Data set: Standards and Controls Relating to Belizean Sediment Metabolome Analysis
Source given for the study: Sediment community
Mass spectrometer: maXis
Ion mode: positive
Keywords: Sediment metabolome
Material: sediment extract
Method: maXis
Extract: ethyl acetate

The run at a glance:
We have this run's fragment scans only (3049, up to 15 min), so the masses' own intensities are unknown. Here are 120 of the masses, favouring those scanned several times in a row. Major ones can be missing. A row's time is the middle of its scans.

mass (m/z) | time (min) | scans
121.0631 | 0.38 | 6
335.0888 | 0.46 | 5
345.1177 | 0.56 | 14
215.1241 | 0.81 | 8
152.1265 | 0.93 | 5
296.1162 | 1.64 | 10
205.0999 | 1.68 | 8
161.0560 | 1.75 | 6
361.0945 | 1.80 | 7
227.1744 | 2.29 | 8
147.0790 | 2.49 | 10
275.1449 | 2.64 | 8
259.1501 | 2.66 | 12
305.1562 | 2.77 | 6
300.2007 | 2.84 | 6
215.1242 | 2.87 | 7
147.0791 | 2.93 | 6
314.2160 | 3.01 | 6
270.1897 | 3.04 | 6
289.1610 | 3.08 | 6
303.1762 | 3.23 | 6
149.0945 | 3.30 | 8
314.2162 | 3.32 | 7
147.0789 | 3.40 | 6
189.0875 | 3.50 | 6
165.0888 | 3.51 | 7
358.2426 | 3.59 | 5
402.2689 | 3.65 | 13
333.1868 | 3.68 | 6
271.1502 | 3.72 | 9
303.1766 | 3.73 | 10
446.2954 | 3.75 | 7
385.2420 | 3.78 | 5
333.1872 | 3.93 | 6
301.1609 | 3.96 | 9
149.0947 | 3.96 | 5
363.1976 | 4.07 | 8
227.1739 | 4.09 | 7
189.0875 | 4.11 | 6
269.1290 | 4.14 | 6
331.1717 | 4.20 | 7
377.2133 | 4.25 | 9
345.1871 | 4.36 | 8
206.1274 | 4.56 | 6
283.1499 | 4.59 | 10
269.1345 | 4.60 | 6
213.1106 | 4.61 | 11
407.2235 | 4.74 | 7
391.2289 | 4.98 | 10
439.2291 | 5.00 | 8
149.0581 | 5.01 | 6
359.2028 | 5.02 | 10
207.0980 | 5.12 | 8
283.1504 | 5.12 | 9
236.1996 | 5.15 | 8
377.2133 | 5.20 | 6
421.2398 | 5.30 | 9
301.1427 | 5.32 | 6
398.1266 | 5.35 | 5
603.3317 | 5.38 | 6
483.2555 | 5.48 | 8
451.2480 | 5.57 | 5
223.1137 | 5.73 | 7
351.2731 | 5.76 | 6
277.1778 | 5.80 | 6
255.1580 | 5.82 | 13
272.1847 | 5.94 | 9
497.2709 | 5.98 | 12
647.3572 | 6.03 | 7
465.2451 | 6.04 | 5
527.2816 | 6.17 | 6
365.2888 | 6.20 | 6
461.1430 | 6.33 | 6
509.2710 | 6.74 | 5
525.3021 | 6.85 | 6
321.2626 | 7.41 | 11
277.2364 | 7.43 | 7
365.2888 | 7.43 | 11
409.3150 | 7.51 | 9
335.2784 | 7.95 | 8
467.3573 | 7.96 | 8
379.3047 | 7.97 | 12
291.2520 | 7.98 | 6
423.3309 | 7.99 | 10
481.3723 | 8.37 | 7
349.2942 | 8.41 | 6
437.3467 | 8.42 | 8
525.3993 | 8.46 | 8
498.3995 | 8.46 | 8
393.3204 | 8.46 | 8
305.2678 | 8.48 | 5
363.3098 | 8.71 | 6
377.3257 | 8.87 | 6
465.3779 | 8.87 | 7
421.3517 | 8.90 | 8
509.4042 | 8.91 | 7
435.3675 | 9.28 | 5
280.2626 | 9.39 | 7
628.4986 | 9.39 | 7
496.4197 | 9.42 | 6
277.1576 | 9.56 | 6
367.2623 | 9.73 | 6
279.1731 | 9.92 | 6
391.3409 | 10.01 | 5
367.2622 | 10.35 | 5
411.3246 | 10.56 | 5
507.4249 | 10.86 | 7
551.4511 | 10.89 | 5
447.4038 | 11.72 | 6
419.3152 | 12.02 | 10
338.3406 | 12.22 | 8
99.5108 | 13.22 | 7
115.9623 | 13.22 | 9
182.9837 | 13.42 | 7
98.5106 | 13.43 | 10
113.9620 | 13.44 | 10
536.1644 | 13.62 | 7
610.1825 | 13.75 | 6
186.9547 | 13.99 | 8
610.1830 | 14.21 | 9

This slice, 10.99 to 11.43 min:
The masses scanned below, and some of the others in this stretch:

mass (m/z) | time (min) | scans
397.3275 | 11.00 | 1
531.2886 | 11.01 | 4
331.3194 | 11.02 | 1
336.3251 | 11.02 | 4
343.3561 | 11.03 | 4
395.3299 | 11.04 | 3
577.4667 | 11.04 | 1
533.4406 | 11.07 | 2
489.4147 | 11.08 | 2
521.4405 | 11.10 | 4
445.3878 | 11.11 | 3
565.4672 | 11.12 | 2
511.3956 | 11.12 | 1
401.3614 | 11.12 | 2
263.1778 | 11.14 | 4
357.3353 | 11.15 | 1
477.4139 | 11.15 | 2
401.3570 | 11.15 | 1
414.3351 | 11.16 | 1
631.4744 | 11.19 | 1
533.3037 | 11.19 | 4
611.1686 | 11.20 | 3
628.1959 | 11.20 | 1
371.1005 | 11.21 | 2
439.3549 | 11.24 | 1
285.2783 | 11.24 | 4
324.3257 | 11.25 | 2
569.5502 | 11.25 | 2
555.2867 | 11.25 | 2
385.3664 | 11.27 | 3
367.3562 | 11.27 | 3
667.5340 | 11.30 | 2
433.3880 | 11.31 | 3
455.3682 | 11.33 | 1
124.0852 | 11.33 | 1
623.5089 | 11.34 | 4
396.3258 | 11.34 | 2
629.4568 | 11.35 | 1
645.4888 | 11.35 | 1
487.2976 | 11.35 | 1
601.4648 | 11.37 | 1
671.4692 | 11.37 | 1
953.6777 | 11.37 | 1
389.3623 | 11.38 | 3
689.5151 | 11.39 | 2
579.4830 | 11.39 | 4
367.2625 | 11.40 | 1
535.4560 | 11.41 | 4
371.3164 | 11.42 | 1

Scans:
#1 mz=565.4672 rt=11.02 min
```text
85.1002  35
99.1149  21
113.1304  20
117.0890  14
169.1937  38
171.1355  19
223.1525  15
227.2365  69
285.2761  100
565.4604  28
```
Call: Tentative composition C31H65O8+.

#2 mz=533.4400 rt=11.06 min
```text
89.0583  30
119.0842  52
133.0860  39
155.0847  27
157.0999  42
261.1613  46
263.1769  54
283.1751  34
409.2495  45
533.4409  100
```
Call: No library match. Formula candidates: C30H61O7+ 0.53. The first would be C30H60O7 as [M+H]+. Assuming C30H61O7+: assigned product ions: 157.0999 C12H13+, 155.0847 C12H11+, 119.0842 C9H11+.

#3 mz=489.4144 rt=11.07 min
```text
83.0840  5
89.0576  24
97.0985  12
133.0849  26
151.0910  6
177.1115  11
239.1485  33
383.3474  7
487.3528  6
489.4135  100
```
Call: Tentative composition C28H57O6+.

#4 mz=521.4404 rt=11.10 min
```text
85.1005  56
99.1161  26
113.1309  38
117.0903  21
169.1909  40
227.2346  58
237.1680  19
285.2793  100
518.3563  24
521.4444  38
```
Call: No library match. Formula: undetermined. Fragments with one fitting formula: 117.0903 C6H13O2+, 99.1161 C7H15+, 85.1005 C6H13+.

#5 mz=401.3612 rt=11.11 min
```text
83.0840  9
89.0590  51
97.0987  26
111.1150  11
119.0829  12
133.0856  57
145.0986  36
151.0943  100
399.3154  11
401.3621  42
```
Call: C24H49O4+; most likely C24H48O4 as [M+H]+. No structure assigned. Some main peaks are unassigned, so the spectrum may be mixed.

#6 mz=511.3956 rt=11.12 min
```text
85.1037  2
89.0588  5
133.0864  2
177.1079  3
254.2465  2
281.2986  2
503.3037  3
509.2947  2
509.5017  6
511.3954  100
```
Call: Tentative composition C28H56NaO6+. Another ion of the same compound would help confirm this.

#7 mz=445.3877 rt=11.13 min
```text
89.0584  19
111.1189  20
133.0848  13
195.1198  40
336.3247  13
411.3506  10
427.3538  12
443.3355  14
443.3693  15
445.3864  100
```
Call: Tentative composition C26H53O5+.

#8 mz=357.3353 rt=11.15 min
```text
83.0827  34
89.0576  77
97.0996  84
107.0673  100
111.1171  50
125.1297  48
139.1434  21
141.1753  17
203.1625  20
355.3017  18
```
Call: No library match. Formula: undetermined.

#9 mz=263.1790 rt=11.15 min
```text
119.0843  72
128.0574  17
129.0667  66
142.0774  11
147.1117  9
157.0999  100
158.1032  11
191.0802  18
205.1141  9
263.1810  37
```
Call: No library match. Formula: undetermined. Fragments with one fitting formula: 157.0999 C12H13+, 147.1117 C6H15N2O2+, 119.0843 C9H11+.

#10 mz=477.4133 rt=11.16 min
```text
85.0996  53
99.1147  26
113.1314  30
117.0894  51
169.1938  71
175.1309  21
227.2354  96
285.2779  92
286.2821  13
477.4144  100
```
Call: C27H57O6+; most likely C27H56O6 as [M+H]+. No structure assigned. (p = 0.95).
Possible structures for C27H56O6 [M+H]+ (probability):
- CCCCCCCCCCCCOC(C)COC(C)COC(C)COC(C)COC(C)CO (0.12)
- CCCCCCCCCCCCOCC(C)OCC(C)OCC(C)OCC(C)OCC(C)O (in silico) (0.10)
- not listed (0.78)
Assigned peaks:
- 477.4144 C27H57O6+ precursor
- 285.2779 C18H37O2+
- 227.2354 C15H31O+
- 175.1309 C9H19O3+
- 169.1938 C12H25+
- 117.0894 C6H13O2+
- 113.1314 C8H17+
- 85.0996 C6H13+

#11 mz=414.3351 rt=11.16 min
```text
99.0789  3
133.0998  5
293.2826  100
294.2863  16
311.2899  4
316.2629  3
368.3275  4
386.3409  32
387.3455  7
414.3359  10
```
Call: Ion formula C27H44NO2+; adduct and structure open. (p = 0.91).
Assigned peaks:
- 414.3359 C27H44NO2+ precursor
- 293.2826 C20H37O+
- 133.0998 C10H13+

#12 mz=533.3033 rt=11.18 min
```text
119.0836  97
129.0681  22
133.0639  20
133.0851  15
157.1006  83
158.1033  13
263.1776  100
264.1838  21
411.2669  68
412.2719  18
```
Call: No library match. Formula: undetermined. Fragments with one fitting formula: 157.1006 C12H13+, 133.0851 C6H13O3+. Possible markers: 133.0851 (polyethylene glycol unit).

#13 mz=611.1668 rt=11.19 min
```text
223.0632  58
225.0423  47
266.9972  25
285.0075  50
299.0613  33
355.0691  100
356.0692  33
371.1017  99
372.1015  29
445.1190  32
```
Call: Likely siloxane background ion. (p = 0.95)

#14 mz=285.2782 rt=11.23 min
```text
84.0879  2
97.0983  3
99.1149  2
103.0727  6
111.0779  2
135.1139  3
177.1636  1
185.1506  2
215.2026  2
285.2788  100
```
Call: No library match. Formula: undetermined.

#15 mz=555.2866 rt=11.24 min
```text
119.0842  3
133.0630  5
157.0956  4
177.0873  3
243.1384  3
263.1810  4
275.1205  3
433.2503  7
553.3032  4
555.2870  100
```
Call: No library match. Formula: undetermined. Fragments with one fitting formula: 119.0842 C9H11+.

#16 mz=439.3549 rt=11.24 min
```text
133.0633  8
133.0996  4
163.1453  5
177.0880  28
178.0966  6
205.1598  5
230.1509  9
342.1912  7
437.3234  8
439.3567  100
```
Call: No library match. Formula: undetermined. Fragments with one fitting formula: 133.0996 C10H13+.

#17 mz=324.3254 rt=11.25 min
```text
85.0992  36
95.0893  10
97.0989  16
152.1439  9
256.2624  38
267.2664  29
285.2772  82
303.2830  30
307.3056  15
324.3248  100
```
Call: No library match. Formula: undetermined. Losses from the precursor: C5H8 to 256.2624.

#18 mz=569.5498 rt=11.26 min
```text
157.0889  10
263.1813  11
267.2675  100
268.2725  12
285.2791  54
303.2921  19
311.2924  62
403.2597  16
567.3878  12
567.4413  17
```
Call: Ion formula C36H73O4+; adduct and structure open. (p = 0.91).
Assigned peaks:
- 311.2924 C20H39O2+
- 267.2675 C18H35O+

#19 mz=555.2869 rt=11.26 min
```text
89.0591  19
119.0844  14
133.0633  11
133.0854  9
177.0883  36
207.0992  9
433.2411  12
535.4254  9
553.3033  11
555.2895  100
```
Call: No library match. Formula: undetermined. Fragments with one fitting formula: 133.0854 C6H13O3+, 119.0844 C9H11+, 89.0591 C4H9O2+. Possible markers: 133.0854 (polyethylene glycol unit), 89.0591 (polyethylene glycol unit).

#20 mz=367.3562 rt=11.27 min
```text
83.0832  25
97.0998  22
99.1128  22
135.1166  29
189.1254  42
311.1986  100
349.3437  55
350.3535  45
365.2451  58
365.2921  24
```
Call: Tentative composition C24H47O2+. Some main peaks are unassigned, so the spectrum may be mixed.

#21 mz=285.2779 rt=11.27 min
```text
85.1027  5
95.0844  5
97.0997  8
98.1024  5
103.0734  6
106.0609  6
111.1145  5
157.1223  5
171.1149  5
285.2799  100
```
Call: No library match. Formula: undetermined.

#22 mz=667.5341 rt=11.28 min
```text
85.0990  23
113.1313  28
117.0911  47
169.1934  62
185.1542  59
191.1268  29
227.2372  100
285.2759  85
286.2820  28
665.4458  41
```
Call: C36H75O10+; most likely C36H74O10 as [M+H]+. No structure assigned.

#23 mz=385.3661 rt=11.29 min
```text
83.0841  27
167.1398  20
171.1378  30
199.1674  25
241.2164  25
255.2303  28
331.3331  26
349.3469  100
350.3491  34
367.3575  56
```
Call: Tentative composition C24H49O3+. Another ion of the same compound would help confirm this.

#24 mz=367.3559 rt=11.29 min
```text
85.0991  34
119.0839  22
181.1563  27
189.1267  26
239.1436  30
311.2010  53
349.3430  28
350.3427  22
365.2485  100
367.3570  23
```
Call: Tentative composition C24H47O2+. Some main peaks are unassigned, so the spectrum may be mixed.

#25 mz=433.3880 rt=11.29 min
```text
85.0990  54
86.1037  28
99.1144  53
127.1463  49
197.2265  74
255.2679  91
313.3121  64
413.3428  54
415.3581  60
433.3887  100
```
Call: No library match. Formula: undetermined.

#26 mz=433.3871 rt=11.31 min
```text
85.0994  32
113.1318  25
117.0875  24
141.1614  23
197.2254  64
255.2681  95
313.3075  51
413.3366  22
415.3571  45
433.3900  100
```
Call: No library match. Formula: undetermined. Fragments with one fitting formula: 113.1318 C8H17+.

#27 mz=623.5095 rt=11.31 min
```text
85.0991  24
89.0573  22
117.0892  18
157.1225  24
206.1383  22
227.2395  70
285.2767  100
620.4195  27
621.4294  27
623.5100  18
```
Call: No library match. Formula: undetermined.

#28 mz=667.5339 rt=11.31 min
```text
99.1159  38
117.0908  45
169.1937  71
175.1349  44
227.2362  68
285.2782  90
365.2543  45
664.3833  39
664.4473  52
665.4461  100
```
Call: Tentative composition C36H75O10+. A better scan would help confirm this.

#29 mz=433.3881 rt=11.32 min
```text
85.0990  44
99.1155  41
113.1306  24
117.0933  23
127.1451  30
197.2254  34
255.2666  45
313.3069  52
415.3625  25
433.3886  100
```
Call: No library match. Formula: undetermined. Fragments with one fitting formula: 99.1155 C7H15+.

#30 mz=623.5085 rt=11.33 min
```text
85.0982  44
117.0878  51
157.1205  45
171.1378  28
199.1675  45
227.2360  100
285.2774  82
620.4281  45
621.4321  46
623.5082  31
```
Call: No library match. Formula: undetermined.

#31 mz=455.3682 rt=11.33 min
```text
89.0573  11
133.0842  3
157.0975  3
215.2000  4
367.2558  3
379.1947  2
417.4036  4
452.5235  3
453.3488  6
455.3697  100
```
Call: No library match. Formula: undetermined.

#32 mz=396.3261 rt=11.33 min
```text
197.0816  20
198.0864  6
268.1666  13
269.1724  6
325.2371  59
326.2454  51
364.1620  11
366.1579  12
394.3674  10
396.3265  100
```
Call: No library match. Formula candidates: C27H42NO+ 0.66. The first would be C27H41NO as [M+H]+. Assuming C27H42NO+: assigned ions: 326.2454 C22H32NO+, 268.1666 C18H22NO+.

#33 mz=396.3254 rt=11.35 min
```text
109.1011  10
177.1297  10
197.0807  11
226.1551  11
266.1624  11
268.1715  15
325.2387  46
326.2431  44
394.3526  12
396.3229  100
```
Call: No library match. Formula: undetermined. Fragments with one fitting formula: 109.1011 C8H13+.

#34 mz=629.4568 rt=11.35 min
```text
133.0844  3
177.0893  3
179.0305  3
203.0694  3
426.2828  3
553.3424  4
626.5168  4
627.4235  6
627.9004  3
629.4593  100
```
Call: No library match. Formula: undetermined.

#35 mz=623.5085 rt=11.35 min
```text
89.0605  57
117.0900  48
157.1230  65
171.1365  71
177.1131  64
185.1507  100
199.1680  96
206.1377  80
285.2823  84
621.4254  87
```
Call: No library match. Formula: undetermined. Fragments with one fitting formula: 117.0900 C6H13O2+.

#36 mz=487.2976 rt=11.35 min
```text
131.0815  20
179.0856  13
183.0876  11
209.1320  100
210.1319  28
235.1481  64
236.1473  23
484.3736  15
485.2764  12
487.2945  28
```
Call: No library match. Formula: undetermined.

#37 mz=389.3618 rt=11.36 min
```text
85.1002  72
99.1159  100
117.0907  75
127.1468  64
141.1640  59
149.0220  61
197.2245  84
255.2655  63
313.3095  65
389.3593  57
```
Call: Tentative composition C23H49O4+. (p = 0.69).
Possible structures for C23H48O4 [M+H]+ (probability):
- CCCCCCCCCCCCCCOCC(C)OCC(C)OCC(C)O (0.11)
- 2-[2-(2-tetradecoxypropoxy)propoxy]propan-1-ol, CCCCCCCCCCCCCCOC(C)COC(C)COC(C)CO (0.03)
- not listed (0.86)
Assigned peaks:
- 389.3593 C23H49O4+ precursor
- 255.2655 C17H35O+
- 197.2245 C14H29+
- 127.1468 C9H19+
- 117.0907 C6H13O2+
- 99.1159 C7H15+
- 85.1002 C6H13+

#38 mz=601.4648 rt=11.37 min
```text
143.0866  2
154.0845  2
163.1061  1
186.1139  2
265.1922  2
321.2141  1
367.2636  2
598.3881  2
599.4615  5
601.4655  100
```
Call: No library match. Formula: undetermined. Fragments with one fitting formula: 163.1061 C6H15N2O3+.

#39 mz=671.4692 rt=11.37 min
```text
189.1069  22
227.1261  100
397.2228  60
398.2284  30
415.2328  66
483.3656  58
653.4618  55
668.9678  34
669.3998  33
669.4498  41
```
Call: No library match. Formula: undetermined.

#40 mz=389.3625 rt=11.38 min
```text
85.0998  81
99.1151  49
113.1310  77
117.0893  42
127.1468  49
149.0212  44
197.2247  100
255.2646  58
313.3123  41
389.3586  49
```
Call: Tentative composition C23H49O4+. (p = 0.69).
Possible structures for C23H48O4 [M+H]+ (probability):
- CCCCCCCCCCCCCCOCC(C)OCC(C)OCC(C)O (0.11)
- 2-[2-(2-tetradecoxypropoxy)propoxy]propan-1-ol, CCCCCCCCCCCCCCOC(C)COC(C)COC(C)CO (0.03)
- not listed (0.86)
Assigned peaks:
- 389.3586 C23H49O4+ precursor
- 197.2247 C14H29+
- 127.1468 C9H19+
- 117.0893 C6H13O2+
- 113.1310 C8H17+
- 85.0998 C6H13+

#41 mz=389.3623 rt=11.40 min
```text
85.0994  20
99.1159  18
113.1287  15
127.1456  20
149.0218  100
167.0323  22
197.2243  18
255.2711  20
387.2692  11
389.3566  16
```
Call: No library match. Formula: undetermined. Fragments with one fitting formula: 99.1159 C7H15+.

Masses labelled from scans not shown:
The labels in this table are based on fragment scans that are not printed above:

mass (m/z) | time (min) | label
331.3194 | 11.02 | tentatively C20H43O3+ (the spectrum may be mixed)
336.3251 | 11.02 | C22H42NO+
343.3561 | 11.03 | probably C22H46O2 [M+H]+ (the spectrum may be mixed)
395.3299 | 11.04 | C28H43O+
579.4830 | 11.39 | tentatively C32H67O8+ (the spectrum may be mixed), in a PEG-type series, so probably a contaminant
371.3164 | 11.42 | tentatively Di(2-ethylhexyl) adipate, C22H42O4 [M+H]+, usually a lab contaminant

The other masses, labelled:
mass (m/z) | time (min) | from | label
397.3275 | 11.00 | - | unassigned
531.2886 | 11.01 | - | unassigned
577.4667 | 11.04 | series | probably a PEG-type polymer or detergent, one of a series 44.026 Da apart in neutral mass
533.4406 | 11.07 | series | probably a PEG-type polymer or detergent, one of a series 44.026 Da apart in neutral mass
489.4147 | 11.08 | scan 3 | tentatively C28H57O6+, in a PEG-type series, so probably a contaminant
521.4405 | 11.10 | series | probably a PEG-type polymer or detergent, one of a series 44.026 Da apart in neutral mass
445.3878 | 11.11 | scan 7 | tentatively C26H53O5+, in a PEG-type series, so probably a contaminant
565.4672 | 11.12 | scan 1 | tentatively C31H65O8+, in a PEG-type series, so probably a contaminant
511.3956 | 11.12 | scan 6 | tentatively C28H56NaO6+
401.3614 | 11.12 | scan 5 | probably C24H48O4 [M+H]+ (the spectrum may be mixed), in a PEG-type series, so probably a contaminant
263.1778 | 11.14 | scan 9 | unassigned
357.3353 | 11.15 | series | probably a PEG-type polymer or detergent, one of a series 44.026 Da apart in neutral mass
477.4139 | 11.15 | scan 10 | probably C27H56O6 [M+H]+, in a PEG-type series, so probably a contaminant
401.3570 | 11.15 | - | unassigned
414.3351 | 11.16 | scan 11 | C27H44NO2+
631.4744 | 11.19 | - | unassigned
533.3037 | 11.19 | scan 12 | unassigned
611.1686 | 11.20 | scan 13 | probably a siloxane background ion
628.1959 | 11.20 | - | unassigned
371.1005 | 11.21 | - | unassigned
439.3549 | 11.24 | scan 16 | unassigned
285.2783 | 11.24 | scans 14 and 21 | unassigned
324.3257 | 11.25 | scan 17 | unassigned
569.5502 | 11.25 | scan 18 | C36H73O4+
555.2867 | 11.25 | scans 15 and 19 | unassigned
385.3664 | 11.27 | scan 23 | tentatively C24H49O3+
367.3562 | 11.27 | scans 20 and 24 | tentatively C24H47O2+ (the spectrum may be mixed)
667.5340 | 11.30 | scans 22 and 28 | probably C36H74O10 [M+H]+, in a PEG-type series, so probably a contaminant
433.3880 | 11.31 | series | probably a PEG-type polymer or detergent, one of a series 44.026 Da apart in neutral mass
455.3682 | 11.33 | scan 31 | unassigned
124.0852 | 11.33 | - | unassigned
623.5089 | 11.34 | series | probably a PEG-type polymer or detergent, one of a series 44.026 Da apart in neutral mass
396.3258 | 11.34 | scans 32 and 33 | unassigned
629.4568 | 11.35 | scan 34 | unassigned
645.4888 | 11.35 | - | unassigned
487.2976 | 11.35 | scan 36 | unassigned
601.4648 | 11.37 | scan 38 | unassigned
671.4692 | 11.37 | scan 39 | unassigned
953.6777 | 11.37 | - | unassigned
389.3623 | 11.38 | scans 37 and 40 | tentatively C23H49O4+, in a PEG-type series, so probably a contaminant
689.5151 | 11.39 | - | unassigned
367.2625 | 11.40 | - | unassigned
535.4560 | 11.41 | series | probably a PEG-type polymer or detergent, one of a series 44.026 Da apart in neutral mass